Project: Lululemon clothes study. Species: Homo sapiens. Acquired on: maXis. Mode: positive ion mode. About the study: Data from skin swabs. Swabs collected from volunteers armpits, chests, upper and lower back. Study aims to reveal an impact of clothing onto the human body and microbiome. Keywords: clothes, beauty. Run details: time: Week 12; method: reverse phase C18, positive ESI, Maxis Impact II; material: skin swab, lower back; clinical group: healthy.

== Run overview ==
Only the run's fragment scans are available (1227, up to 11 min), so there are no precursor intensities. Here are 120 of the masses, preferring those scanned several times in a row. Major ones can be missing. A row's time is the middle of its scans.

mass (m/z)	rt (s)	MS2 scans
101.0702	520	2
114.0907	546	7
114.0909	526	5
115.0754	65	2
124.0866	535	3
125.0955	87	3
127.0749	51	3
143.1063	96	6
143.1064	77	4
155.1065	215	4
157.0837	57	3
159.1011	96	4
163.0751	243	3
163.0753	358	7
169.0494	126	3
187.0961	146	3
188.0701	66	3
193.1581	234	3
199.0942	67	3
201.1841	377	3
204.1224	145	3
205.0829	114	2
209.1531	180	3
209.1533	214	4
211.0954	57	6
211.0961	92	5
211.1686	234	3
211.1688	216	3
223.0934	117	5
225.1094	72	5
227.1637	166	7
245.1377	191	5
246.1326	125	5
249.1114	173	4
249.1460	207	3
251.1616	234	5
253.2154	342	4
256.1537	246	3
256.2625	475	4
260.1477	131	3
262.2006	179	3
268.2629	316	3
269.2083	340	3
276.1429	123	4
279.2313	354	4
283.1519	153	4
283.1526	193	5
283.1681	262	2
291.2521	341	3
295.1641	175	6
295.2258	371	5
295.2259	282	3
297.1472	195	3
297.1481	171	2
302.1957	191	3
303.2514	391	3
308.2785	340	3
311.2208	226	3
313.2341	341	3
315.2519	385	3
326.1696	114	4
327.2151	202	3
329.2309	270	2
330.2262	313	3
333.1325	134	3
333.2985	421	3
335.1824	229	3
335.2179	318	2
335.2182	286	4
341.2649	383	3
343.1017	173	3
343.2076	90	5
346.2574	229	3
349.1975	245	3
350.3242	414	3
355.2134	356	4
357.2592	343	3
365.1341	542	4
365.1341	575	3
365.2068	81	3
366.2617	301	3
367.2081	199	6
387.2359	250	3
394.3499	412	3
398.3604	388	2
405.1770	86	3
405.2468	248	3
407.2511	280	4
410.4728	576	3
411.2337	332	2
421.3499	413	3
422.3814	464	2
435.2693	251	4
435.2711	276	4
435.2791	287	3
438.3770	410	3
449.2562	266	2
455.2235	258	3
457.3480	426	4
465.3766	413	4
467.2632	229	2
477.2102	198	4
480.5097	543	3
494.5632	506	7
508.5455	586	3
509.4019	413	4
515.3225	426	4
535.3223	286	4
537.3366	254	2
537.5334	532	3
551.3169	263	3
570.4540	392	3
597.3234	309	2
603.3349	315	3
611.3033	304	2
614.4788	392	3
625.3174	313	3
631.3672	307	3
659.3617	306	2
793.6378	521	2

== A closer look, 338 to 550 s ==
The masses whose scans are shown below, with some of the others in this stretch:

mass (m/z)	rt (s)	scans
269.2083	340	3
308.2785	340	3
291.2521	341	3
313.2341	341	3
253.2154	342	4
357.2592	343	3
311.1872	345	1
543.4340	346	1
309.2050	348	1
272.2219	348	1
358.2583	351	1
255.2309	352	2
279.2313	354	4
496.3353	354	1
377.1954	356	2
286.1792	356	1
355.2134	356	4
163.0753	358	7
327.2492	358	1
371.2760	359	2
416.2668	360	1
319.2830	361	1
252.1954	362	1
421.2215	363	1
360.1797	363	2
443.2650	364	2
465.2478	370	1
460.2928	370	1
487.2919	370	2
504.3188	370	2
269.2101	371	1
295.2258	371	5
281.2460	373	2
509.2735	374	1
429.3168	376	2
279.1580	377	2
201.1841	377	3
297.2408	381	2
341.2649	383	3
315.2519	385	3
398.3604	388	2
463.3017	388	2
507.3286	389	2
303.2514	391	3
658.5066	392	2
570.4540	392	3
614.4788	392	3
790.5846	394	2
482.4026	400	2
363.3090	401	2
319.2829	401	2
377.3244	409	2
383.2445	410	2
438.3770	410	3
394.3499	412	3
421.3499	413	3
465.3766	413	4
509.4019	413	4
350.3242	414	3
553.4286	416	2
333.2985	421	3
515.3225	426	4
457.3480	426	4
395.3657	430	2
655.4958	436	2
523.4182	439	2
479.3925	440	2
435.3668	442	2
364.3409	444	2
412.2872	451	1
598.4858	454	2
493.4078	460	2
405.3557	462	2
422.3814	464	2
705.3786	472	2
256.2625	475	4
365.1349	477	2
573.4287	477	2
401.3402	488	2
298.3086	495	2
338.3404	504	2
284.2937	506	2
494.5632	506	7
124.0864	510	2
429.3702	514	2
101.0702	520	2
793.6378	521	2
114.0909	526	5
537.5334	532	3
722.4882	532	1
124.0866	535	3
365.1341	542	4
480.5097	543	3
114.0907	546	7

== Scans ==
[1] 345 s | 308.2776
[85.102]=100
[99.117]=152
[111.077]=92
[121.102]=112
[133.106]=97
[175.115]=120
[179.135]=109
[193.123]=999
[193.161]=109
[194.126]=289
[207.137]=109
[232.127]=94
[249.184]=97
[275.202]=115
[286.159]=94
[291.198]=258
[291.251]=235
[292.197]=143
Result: Best ion formula, uncertain: C16H38NO4+. Another ion of the same compound would help confirm this. Much of the strong signal is not assigned to this ion.

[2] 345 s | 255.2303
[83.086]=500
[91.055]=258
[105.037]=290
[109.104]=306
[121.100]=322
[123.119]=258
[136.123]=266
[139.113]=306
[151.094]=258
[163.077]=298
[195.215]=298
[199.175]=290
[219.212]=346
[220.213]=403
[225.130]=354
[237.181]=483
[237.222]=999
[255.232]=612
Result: Best ion formula, uncertain: C16H31O2+. Much of the strong signal is not assigned to this ion.

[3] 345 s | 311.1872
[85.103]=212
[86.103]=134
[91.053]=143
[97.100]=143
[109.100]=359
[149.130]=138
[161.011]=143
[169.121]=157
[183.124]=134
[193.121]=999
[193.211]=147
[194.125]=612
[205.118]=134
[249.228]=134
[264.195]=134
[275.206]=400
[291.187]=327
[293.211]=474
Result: Best ion formula, uncertain: C17H27O5+. The call may need more than this one scan. Much of the strong signal is not assigned to this ion.

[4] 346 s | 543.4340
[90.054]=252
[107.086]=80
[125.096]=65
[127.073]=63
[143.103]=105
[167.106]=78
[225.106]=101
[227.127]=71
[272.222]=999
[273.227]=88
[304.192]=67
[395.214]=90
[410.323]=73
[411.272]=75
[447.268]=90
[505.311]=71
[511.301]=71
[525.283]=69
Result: The ion is C30H59N2O6+. This scan alone may not settle the call.
Annotated peaks: 90.054: C3H8NO2+; 107.086: C8H11+; 125.096: C8H13O+; 167.106: C10H15O2+; 225.106: C7H17N2O6+; 227.127: C12H19O4+; 272.222: C15H30NO3+; 410.323: C24H44NO4+ loss of C6H15NO2

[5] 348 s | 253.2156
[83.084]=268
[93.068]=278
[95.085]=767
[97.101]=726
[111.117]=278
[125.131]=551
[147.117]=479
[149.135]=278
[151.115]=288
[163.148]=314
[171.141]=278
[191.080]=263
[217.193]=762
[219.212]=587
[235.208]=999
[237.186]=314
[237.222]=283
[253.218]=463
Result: The ion is C16H29O2+.
Annotated peaks: 93.068: C7H9+ loss of C9H20O2; 95.085: C7H11+ loss of C9H18O2; 97.101: C7H13+ loss of C9H16O2; 111.117: C8H15+ loss of C8H14O2; 125.131: C9H17+ loss of C7H12O2; 163.148: C12H19+ loss of C4H10O2; 217.193: C16H25+ loss of 2 H2O; 235.208: C16H27O+ loss of H2O; 237.186: C15H25O2+ loss of CH4; 253.218: precursor

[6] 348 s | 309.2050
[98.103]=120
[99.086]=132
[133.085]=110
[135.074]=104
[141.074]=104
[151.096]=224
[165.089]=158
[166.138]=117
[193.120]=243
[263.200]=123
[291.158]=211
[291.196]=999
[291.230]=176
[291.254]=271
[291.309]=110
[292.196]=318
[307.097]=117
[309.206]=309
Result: Best ion formula, uncertain: C18H29O4+. This scan alone may not settle the call.
Annotated peaks: 151.096: C6H15O4+ loss of C12H14; 165.089: C10H13O2+ loss of C8H16O2; 193.120: C12H17O2+ loss of C6H12O2; 263.200: C17H27O2+ loss of CH2O2; 291.196: C18H27O3+ loss of H2O; 309.206: precursor

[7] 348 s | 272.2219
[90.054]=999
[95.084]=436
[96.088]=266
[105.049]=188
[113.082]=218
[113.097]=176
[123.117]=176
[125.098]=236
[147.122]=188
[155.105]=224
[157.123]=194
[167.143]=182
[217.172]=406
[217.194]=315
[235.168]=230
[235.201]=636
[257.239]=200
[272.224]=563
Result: Best ion formula, uncertain: C15H30NO3+. Much of the strong signal is not assigned to this ion.

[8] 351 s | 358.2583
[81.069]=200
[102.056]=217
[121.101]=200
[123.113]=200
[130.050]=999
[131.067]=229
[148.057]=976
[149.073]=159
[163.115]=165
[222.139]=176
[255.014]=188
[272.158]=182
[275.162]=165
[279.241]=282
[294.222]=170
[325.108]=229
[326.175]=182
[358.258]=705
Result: [M+H]+ of C19H35NO5; probably 2-(tetradecanoylamino)pentanedioic acid, CCCCCCCCCCCCCC(=O)NC(CCC(=O)O)C(=O)O or a near isomer. Much of the strong signal is not assigned to this ion.

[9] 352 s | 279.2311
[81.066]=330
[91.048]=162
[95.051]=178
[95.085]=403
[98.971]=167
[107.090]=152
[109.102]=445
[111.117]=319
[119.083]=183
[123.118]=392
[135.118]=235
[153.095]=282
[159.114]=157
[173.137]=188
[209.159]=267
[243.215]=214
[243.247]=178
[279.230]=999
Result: The ion is C18H31O2+. Much of the strong signal is not assigned to this ion.

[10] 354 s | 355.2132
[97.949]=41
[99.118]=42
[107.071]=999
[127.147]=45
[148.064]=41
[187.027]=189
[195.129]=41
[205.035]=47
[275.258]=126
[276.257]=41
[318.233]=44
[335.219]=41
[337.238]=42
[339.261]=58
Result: [M+H]+ of C16H34O6S; a weak lead is 2-(2-dodecoxyethoxy)ethyl hydrogen sulfate, CCCCCCCCCCCCOCCOCCOS(=O)(=O)O or something close to it. Likely class: Organic sulfuric acids and derivatives. This scan alone may not settle the call.
Annotated peaks: 99.118: C7H15+; 107.071: C4H11O3+; 127.147: C9H19+; 187.027: C4H11O6S+ loss of C12H24; 275.258: C16H35O3+ loss of SO3

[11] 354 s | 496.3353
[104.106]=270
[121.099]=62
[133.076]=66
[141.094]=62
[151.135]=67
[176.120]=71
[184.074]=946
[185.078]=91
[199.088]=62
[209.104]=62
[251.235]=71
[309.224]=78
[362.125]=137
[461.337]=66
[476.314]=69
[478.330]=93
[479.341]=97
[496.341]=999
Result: Best ion formula, uncertain: C24H51NO7P+.
Annotated peaks: 104.106: C5H14NO+; 121.099: C9H13+; 251.235: C17H31O+; 478.330: C24H49NO6P+ loss of H2O; 496.341: precursor

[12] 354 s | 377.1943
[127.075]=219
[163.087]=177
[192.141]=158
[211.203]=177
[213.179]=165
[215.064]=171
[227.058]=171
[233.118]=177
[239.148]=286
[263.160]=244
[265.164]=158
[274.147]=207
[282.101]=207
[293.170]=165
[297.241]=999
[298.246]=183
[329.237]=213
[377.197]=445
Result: Comes out with scan 10, and together they fit one molecule, C16H34O6S, as [M+H]+ there and [M+Na]+ here. So this ion is probably C16H34NaO6S+.

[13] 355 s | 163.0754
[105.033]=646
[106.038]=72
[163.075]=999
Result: The ion is C10H11O2+.
Structure candidates, most likely first: Allyl benzoate, C=CCOC(=O)c1ccccc1 as [M+H]+ 0.37; Benzoylacetone, CC(=O)CC(=O)c1ccccc1 as [M+H]+ 0.11; 3-hydroxypropyl benzoate, O=C(OCCCO)c1ccccc1 as [M+H-H2O]+ 0.06; not listed 0.46
Annotated peaks: 105.033: C7H5O+ loss of C3H6O; 163.075: precursor

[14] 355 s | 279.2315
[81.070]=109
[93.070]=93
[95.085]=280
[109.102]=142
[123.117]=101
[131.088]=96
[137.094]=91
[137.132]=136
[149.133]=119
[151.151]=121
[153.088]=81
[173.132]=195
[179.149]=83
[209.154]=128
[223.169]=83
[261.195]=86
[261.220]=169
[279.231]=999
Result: The ion is C18H31O2+.
Annotated peaks: 81.070: C6H9+ loss of C12H22O2; 93.070: C7H9+ loss of C11H22O2; 95.085: C7H11+ loss of C11H20O2; 109.102: C8H13+ loss of C10H18O2; 123.117: C9H15+ loss of C9H16O2; 137.132: C10H17+ loss of C8H14O2; 149.133: C11H17+ loss of C7H14O2; 209.154: C13H21O2+ loss of C5H10; 223.169: C14H23O2+ loss of C4H8; 261.220: C18H29O+ loss of H2O; 279.231: precursor

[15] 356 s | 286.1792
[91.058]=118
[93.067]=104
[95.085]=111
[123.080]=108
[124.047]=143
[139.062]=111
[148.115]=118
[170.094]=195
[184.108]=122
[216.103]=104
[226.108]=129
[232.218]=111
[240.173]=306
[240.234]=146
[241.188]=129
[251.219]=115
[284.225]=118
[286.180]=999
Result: Best ion formula, uncertain: C18H24NO2+.

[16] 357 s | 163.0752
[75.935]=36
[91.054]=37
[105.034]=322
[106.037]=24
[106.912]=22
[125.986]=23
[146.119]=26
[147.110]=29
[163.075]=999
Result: C10H11O2+; most likely C10H10O2 as [M+H]+. No structure assigned.
Annotated peaks: 91.054: C7H7+ loss of C3H4O2; 105.034: C7H5O+ loss of C3H6O; 163.075: precursor

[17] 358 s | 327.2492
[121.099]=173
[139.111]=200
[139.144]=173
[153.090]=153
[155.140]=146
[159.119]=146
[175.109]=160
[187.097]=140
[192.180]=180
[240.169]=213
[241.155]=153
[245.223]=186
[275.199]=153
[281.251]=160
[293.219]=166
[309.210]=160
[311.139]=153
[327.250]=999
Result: Best ion formula, uncertain: C19H35O4+. This scan alone may not settle the call.

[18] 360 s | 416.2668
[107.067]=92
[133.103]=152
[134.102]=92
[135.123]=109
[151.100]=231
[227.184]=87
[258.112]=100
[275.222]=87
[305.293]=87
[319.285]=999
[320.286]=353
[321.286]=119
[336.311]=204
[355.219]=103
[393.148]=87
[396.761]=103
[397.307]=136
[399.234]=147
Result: Best ion formula, uncertain: C18H42NO7S+. This scan alone may not settle the call.
Annotated peaks: 227.184: C14H27S+; 275.222: C15H31O4+; 319.285: C18H39O4+ loss of H3NO3S; 355.219: C16H35O6S+ loss of C2H7NO

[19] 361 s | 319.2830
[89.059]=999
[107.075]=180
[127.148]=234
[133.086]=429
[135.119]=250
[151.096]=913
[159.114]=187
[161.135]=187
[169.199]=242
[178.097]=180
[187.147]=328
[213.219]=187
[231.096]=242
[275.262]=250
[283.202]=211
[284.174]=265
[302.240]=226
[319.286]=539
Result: C18H39O4+; most likely C18H38O4 as [M+H]+. No structure assigned.

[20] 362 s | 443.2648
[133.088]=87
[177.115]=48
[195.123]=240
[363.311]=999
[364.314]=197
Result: Best ion formula, uncertain: C20H43O8S+. Another ion of the same compound would help confirm this.
Annotated peaks: 133.088: C6H13O3+; 195.123: C8H19O5+; 363.311: C20H43O5+ loss of SO3

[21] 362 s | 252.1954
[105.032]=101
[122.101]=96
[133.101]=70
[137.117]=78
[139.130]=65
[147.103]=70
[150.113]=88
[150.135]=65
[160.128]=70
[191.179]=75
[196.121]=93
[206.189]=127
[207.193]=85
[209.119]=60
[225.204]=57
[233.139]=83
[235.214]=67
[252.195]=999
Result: Best ion formula, uncertain: C15H26NO2+.

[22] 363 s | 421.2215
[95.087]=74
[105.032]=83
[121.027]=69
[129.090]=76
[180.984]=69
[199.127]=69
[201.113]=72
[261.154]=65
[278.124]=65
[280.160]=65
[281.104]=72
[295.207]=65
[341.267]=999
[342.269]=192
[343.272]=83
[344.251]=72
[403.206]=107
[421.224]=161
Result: C18H38NaO7S+; most likely C18H38O7S as [M+Na]+. No structure assigned. Likely class: Organic sulfuric acids and derivatives. This scan alone may not settle the call.
Structure candidates for C18H38O7S [M+Na]+, most likely first: 2-[2-(2-dodecoxyethoxy)ethoxy]ethyl hydrogen sulfate, CCCCCCCCCCCCOCCOCCOCCOS(=O)(=O)O 0.41; not listed 0.59
Annotated peaks: 95.087: C7H11+; 129.090: C7H13O2+; 201.113: C10H17O4+; 261.154: C13H25O3S+; 281.104: C11H21O6S+; 295.207: C16H32NaOS+ loss of C2H6O6; 341.267: C18H38NaO4+ loss of SO3; 421.224: precursor

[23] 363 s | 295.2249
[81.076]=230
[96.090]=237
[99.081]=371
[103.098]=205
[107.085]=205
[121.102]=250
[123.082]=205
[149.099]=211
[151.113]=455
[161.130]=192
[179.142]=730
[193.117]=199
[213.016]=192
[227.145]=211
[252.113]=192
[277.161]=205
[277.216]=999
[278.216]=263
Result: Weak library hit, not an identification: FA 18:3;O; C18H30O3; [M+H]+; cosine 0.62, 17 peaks. Ranked ion formulas (unconfirmed): C18H31O3+, score 0.90. Assuming C18H31O3+: fragments: 277.216 C18H29O2+, 179.142 C12H19O+, 151.113 C10H15O+, 123.082 C8H11O+, 121.102 C9H13+, 107.085 C8H11+, 99.081 C6H11O+. Mass differences fit H2O to 277.216.

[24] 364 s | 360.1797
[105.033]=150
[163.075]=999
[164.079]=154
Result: [M+NH4]+ of C20H22O5; best candidate, uncertain: Di(propylene glycol) dibenzoate, CC(COCC(C)OC(=O)c1ccccc1)OC(=O)c1ccccc1. Likely class: Benzene and substituted derivatives.
Structure candidates for C20H22O5 [M+NH4]+, most likely first: Di(propylene glycol) dibenzoate, CC(COCC(C)OC(=O)c1ccccc1)OC(=O)c1ccccc1 0.63; 2-(2-benzoyloxypropoxy)propyl benzoate, CC(COC(=O)c1ccccc1)OCC(C)OC(=O)c1ccccc1 0.14; 2-(1-benzoyloxypropan-2-yloxy)propyl benzoate, CC(COC(=O)c1ccccc1)OC(C)COC(=O)c1ccccc1 0.06; 3-(3-benzoyloxypropoxy)propyl benzoate, O=C(OCCCOCCCOC(=O)c1ccccc1)c1ccccc1 0.04; not listed 0.13
Annotated peaks: 105.033: C7H5O+; 163.075: C10H11O2+ loss of C10H15NO3

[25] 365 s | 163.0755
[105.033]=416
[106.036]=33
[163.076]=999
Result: The ion is C10H11O2+. This scan alone may not settle the call.
Structure candidates for C10H10O2 [M+H]+, most likely first: Benzoylacetone, CC(=O)CC(=O)c1ccccc1 0.26; Allyl benzoate, C=CCOC(=O)c1ccccc1 0.18; not listed 0.56
Annotated peaks: 105.033: C7H5O+ loss of C3H6O; 163.076: precursor

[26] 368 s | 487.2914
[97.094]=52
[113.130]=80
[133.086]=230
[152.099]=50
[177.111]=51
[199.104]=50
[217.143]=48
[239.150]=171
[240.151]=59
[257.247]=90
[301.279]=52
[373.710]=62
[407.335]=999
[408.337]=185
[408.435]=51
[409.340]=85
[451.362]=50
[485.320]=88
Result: [M+H]+ of C22H46O9S; a weak lead is C12-alkyl-5-ethoxy-sulfate, CCCCCCCCCCCCOCCOCCOCCOCCOCCOS(=O)(=O)O or something close to it. Likely class: Organic sulfuric acids and derivatives. This scan alone may not settle the call.
Annotated peaks: 133.086: C6H13O3+; 177.111: C8H17O4+; 217.143: C11H21O4+; 239.150: C10H23O6+; 257.247: C16H33O2+; 407.335: C22H47O6+ loss of SO3

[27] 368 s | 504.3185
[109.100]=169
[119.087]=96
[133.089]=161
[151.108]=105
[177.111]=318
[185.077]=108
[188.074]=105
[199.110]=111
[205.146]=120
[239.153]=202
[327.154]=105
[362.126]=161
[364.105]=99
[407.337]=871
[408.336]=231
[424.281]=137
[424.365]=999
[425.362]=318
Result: Appears at about the same time as scan 26, and together they fit one molecule, C22H46O9S, as [M+H]+ there and [M+NH4]+ here. That would make the ion C22H50NO9S+.
Annotated peaks: 109.100: C8H13+; 119.087: C9H11+; 177.111: C8H17O4+; 188.074: C8H14NO2S+; 199.110: C14H15O+; 407.337: C22H47O6+ loss of H3NO3S; 408.336: C21H46NO6+ loss of CH4O3S

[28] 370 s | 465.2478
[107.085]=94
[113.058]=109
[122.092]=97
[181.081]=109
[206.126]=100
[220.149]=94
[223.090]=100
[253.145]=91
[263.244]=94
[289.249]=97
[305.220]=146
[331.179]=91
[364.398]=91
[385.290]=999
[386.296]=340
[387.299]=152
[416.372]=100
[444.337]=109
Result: [M+Na]+ of C20H42O8S; a weak lead is CCCCCCCCCCCCOCCOCCOCCOCCOS(=O)(=O)O or something close to it. Another ion of the same compound would help confirm this.
Annotated peaks: 107.085: C8H11+; 385.290: C20H42NaO5+ loss of SO3

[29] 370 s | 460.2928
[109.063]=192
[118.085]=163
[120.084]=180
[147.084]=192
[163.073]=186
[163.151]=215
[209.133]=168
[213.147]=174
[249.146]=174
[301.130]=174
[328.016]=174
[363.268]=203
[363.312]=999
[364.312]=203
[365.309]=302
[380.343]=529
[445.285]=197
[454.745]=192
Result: Appears at about the same time as scan 28, and the two masses fit one molecule, C20H42O8S, as [M+Na]+ there and [M+NH4]+ here. So this ion is probably C20H46NO8S+.

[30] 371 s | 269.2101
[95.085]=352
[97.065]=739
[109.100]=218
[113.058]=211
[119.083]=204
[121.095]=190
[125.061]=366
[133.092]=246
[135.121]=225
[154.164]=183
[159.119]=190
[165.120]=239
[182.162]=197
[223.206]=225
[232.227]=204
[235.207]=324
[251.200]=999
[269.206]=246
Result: The ion is C16H29O3+.

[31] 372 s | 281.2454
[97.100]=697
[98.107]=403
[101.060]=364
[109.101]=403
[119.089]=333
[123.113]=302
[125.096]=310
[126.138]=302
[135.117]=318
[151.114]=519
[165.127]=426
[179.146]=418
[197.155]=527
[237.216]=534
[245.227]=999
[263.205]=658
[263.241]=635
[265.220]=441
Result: Best ion formula, uncertain: C18H33O2+. Much of the strong signal is not assigned to this ion.

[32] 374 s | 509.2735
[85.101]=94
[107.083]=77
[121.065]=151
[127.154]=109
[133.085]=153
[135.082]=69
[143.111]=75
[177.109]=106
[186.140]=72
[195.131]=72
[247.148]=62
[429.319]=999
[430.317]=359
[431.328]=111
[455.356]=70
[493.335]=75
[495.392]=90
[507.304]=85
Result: Appears at about the same time as scan 26, and together they fit one molecule, C22H46O9S, as [M+H]+ there and [M+Na]+ here. [M+Na]+ of C22H46O9S; a weak lead is C12-alkyl-5-ethoxy-sulfate, CCCCCCCCCCCCOCCOCCOCCOCCOCCOS(=O)(=O)O or something close to it. Likely class: Organic sulfuric acids and derivatives. Another ion of the same compound would help confirm this.
Annotated peaks: 85.101: C6H13+; 121.065: C8H9O+; 133.085: C6H13O3+; 135.082: C9H11O+; 429.319: C22H46NaO6+ loss of SO3

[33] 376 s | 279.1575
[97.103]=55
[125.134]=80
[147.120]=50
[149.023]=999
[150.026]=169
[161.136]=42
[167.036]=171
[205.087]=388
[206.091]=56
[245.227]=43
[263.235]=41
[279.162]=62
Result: C16H23O4+; most likely C16H22O4 as [M+H]+. No structure assigned. Likely class: Benzene and substituted derivatives.
Structure candidates for C16H22O4 [M+H]+, most likely first: Dibutyl phthalate, CCCCOC(=O)c1ccccc1C(=O)OCCCC 0.12; not listed 0.88
Annotated peaks: 97.103: C7H13+ loss of C9H10O4; 125.134: C9H17+ loss of C7H6O4; 149.023: C8H5O3+ loss of C8H18O; 167.036: C8H7O4+ loss of C8H16; 205.087: C12H13O3+ loss of C4H10O; 279.162: precursor

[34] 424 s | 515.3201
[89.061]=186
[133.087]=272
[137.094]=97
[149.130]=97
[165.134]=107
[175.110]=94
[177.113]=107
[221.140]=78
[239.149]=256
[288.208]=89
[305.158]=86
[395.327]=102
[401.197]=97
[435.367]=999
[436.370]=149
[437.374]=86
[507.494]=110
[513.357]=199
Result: Best ion formula, uncertain: C24H51O9S+. This scan alone may not settle the call.
Structure candidates for C24H50O9S [M+H]+, most likely first: CCCCCCCCCCCCCCOCCOCCOCCOCCOCCOS(=O)(=O)O 0.24; not listed 0.76
Annotated peaks: 89.061: C4H9O2+; 133.087: C6H13O3+; 177.113: C8H17O4+; 221.140: C10H21O5+; 435.367: C24H51O6+ loss of SO3

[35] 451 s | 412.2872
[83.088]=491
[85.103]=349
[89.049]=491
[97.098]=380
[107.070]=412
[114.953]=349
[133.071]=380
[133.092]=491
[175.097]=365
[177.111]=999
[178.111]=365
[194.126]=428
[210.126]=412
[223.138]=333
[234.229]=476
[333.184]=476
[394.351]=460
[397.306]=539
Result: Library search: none. No formula scored well. Low-mass fragments fit 85.103 C6H13+.

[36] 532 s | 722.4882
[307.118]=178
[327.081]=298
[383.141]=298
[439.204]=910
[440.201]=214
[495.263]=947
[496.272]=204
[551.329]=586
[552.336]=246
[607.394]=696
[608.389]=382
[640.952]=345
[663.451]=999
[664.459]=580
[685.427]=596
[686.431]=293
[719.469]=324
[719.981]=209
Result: Best ion formula, uncertain: C44H69NO5P+.
Annotated peaks: 439.204: C26H32O4P+; 440.201: C25H31NO4P+; 495.263: C30H40O4P+; 551.329: C34H48O4P+ loss of C10H21NO; 607.394: C38H56O4P+ loss of C6H13NO; 608.389: C37H55NO4P+ loss of C7H14O; 663.451: C42H64O4P+ loss of C2H5NO

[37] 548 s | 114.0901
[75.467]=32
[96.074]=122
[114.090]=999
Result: The ion is C6H12NO+. This scan alone may not settle the call.

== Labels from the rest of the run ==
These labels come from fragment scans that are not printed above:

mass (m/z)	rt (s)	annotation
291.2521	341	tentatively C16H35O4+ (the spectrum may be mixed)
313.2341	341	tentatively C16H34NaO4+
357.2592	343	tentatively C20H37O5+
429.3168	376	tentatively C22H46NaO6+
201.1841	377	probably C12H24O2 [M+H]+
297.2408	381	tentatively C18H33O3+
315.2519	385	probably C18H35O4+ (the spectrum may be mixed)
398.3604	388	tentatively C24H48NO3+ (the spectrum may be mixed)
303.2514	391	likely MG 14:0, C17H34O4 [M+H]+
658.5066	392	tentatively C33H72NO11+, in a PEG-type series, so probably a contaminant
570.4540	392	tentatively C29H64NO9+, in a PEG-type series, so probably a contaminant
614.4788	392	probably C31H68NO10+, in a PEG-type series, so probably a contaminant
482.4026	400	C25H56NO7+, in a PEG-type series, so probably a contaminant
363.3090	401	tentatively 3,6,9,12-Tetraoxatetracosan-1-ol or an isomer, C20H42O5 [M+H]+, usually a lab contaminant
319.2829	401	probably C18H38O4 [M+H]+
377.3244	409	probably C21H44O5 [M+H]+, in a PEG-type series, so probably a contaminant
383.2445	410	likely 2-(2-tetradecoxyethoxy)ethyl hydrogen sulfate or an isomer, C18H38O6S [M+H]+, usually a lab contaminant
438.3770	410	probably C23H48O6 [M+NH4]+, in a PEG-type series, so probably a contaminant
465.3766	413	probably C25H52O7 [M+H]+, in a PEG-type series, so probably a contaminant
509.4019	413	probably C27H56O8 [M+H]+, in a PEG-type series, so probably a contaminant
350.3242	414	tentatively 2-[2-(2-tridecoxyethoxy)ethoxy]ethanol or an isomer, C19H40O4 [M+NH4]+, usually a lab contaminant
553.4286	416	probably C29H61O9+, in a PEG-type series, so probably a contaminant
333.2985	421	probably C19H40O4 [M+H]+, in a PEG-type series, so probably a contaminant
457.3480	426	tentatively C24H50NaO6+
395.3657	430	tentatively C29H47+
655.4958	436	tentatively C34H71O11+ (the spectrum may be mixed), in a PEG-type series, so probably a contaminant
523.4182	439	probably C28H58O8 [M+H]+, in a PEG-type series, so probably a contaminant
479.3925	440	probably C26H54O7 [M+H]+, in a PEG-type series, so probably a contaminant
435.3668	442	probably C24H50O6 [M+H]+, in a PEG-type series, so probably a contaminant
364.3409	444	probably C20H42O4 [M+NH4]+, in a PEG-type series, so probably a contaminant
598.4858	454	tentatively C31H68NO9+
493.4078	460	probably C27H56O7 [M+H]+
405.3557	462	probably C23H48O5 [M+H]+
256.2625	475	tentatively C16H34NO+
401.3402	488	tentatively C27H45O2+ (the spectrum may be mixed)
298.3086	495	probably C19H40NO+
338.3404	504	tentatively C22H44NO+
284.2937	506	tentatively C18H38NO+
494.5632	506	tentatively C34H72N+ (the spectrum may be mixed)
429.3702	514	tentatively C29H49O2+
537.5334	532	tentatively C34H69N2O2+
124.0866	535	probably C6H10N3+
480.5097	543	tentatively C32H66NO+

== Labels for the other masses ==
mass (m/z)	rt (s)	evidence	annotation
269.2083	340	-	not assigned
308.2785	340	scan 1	tentatively C16H38NO4+ (the spectrum may be mixed)
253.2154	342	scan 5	C16H29O2+
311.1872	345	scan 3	tentatively C17H27O5+ (the spectrum may be mixed)
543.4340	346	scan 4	probably C30H59N2O6+
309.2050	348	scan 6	tentatively C18H29O4+
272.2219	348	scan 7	tentatively C15H30NO3+ (the spectrum may be mixed)
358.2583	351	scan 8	likely 2-(tetradecanoylamino)pentanedioic acid or an isomer, C19H35NO5 [M+H]+ (the spectrum may be mixed)
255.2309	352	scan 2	tentatively C16H31O2+ (the spectrum may be mixed)
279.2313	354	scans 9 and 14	probably C18H31O2+ (the spectrum may be mixed)
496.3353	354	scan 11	tentatively C24H51NO7P+
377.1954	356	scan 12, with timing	probably [M+Na]+ of the molecule that gives 355.2134 (tentatively 2-(2-dodecoxyethoxy)ethyl hydrogen sulfate or an isomer), usually a lab contaminant
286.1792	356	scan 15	tentatively C18H24NO2+
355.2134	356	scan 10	tentatively 2-(2-dodecoxyethoxy)ethyl hydrogen sulfate or an isomer, C16H34O6S [M+H]+, usually a lab contaminant
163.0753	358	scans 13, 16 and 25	probably C10H10O2 [M+H]+
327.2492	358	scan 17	tentatively C19H35O4+
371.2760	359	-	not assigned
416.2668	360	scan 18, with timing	probably [M+NH4]+ of the molecule that gives 421.2215 (C18H38O7S)
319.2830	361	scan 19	probably C18H38O4 [M+H]+
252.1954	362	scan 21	tentatively C15H26NO2+
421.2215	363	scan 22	probably C18H38O7S [M+Na]+
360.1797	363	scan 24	tentatively Di(propylene glycol) dibenzoate, C20H22O5 [M+NH4]+, usually a lab contaminant
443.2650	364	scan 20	tentatively C20H43O8S+
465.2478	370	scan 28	tentatively CCCCCCCCCCCCOCCOCCOCCOCCOS(=O)(=O)O or an isomer, C20H42O8S [M+Na]+, usually a lab contaminant
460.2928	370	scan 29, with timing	probably [M+NH4]+ of the molecule that gives 465.2478 (tentatively CCCCCCCCCCCCOCCOCCOCCOCCOS(=O)(=O)O or an isomer), usually a lab contaminant
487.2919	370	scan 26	tentatively C12-alkyl-5-ethoxy-sulfate or an isomer, C22H46O9S [M+H]+, usually a lab contaminant
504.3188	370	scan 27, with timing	probably [M+NH4]+ of the molecule that gives 487.2919 (tentatively C12-alkyl-5-ethoxy-sulfate or an isomer), usually a lab contaminant
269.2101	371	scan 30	probably C16H29O3+
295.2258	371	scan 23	not assigned
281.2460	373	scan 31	tentatively C18H33O2+ (the spectrum may be mixed)
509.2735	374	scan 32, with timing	probably [M+Na]+ of the molecule that gives 487.2919 (tentatively C12-alkyl-5-ethoxy-sulfate or an isomer), usually a lab contaminant
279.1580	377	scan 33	probably C16H22O4 [M+H]+
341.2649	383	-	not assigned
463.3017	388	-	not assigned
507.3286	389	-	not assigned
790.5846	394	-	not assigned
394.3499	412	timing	probably [M+NH4]+ of the molecule that gives 377.3244 (C21H44O5), in a PEG-type series, so probably a contaminant
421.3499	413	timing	probably [M+H]+ of the molecule that gives 438.3770 (C23H48O6), in a PEG-type series, so probably a contaminant
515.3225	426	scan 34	tentatively C24H51O9S+
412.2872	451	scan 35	not assigned
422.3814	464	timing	probably [M+NH4]+ of the molecule that gives 405.3557 (C23H48O5)
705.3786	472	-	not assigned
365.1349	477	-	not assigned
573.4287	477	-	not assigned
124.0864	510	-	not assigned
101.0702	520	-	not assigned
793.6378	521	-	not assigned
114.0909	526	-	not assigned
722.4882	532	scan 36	tentatively C44H69NO5P+
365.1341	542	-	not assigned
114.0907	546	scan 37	probably C6H12NO+

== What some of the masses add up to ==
- At 356 s, 2 masses probably come from one molecule, tentatively 2-(2-dodecoxyethoxy)ethyl hydrogen sulfate or an isomer (C16H34O6S), usually a lab contaminant: 355.2134 [M+H]+ and 377.1954 [M+Na]+.
- At 363 s, 2 masses probably come from one molecule, C18H38O7S: 421.2215 [M+Na]+ and 416.2668 [M+NH4]+.
- At 370 s, 2 masses probably come from one molecule, tentatively CCCCCCCCCCCCOCCOCCOCCOCCOS(=O)(=O)O or an isomer (C20H42O8S), usually a lab contaminant: 465.2478 [M+Na]+ and 460.2928 [M+NH4]+.
- At 370 s, 3 masses probably come from one molecule, tentatively C12-alkyl-5-ethoxy-sulfate or an isomer (C22H46O9S), usually a lab contaminant: 487.2919 [M+H]+, 509.2735 [M+Na]+ and 504.3188 [M+NH4]+.
- At 409 s, 2 masses probably come from one molecule, C21H44O5, in a PEG-type series, so probably a contaminant: 377.3244 [M+H]+ and 394.3499 [M+NH4]+.
- At 410 s, 2 masses probably come from one molecule, C23H48O6, in a PEG-type series, so probably a contaminant: 438.3770 [M+NH4]+ and 421.3499 [M+H]+.
- At 462 s, 2 masses probably come from one molecule, C23H48O5: 405.3557 [M+H]+ and 422.3814 [M+NH4]+.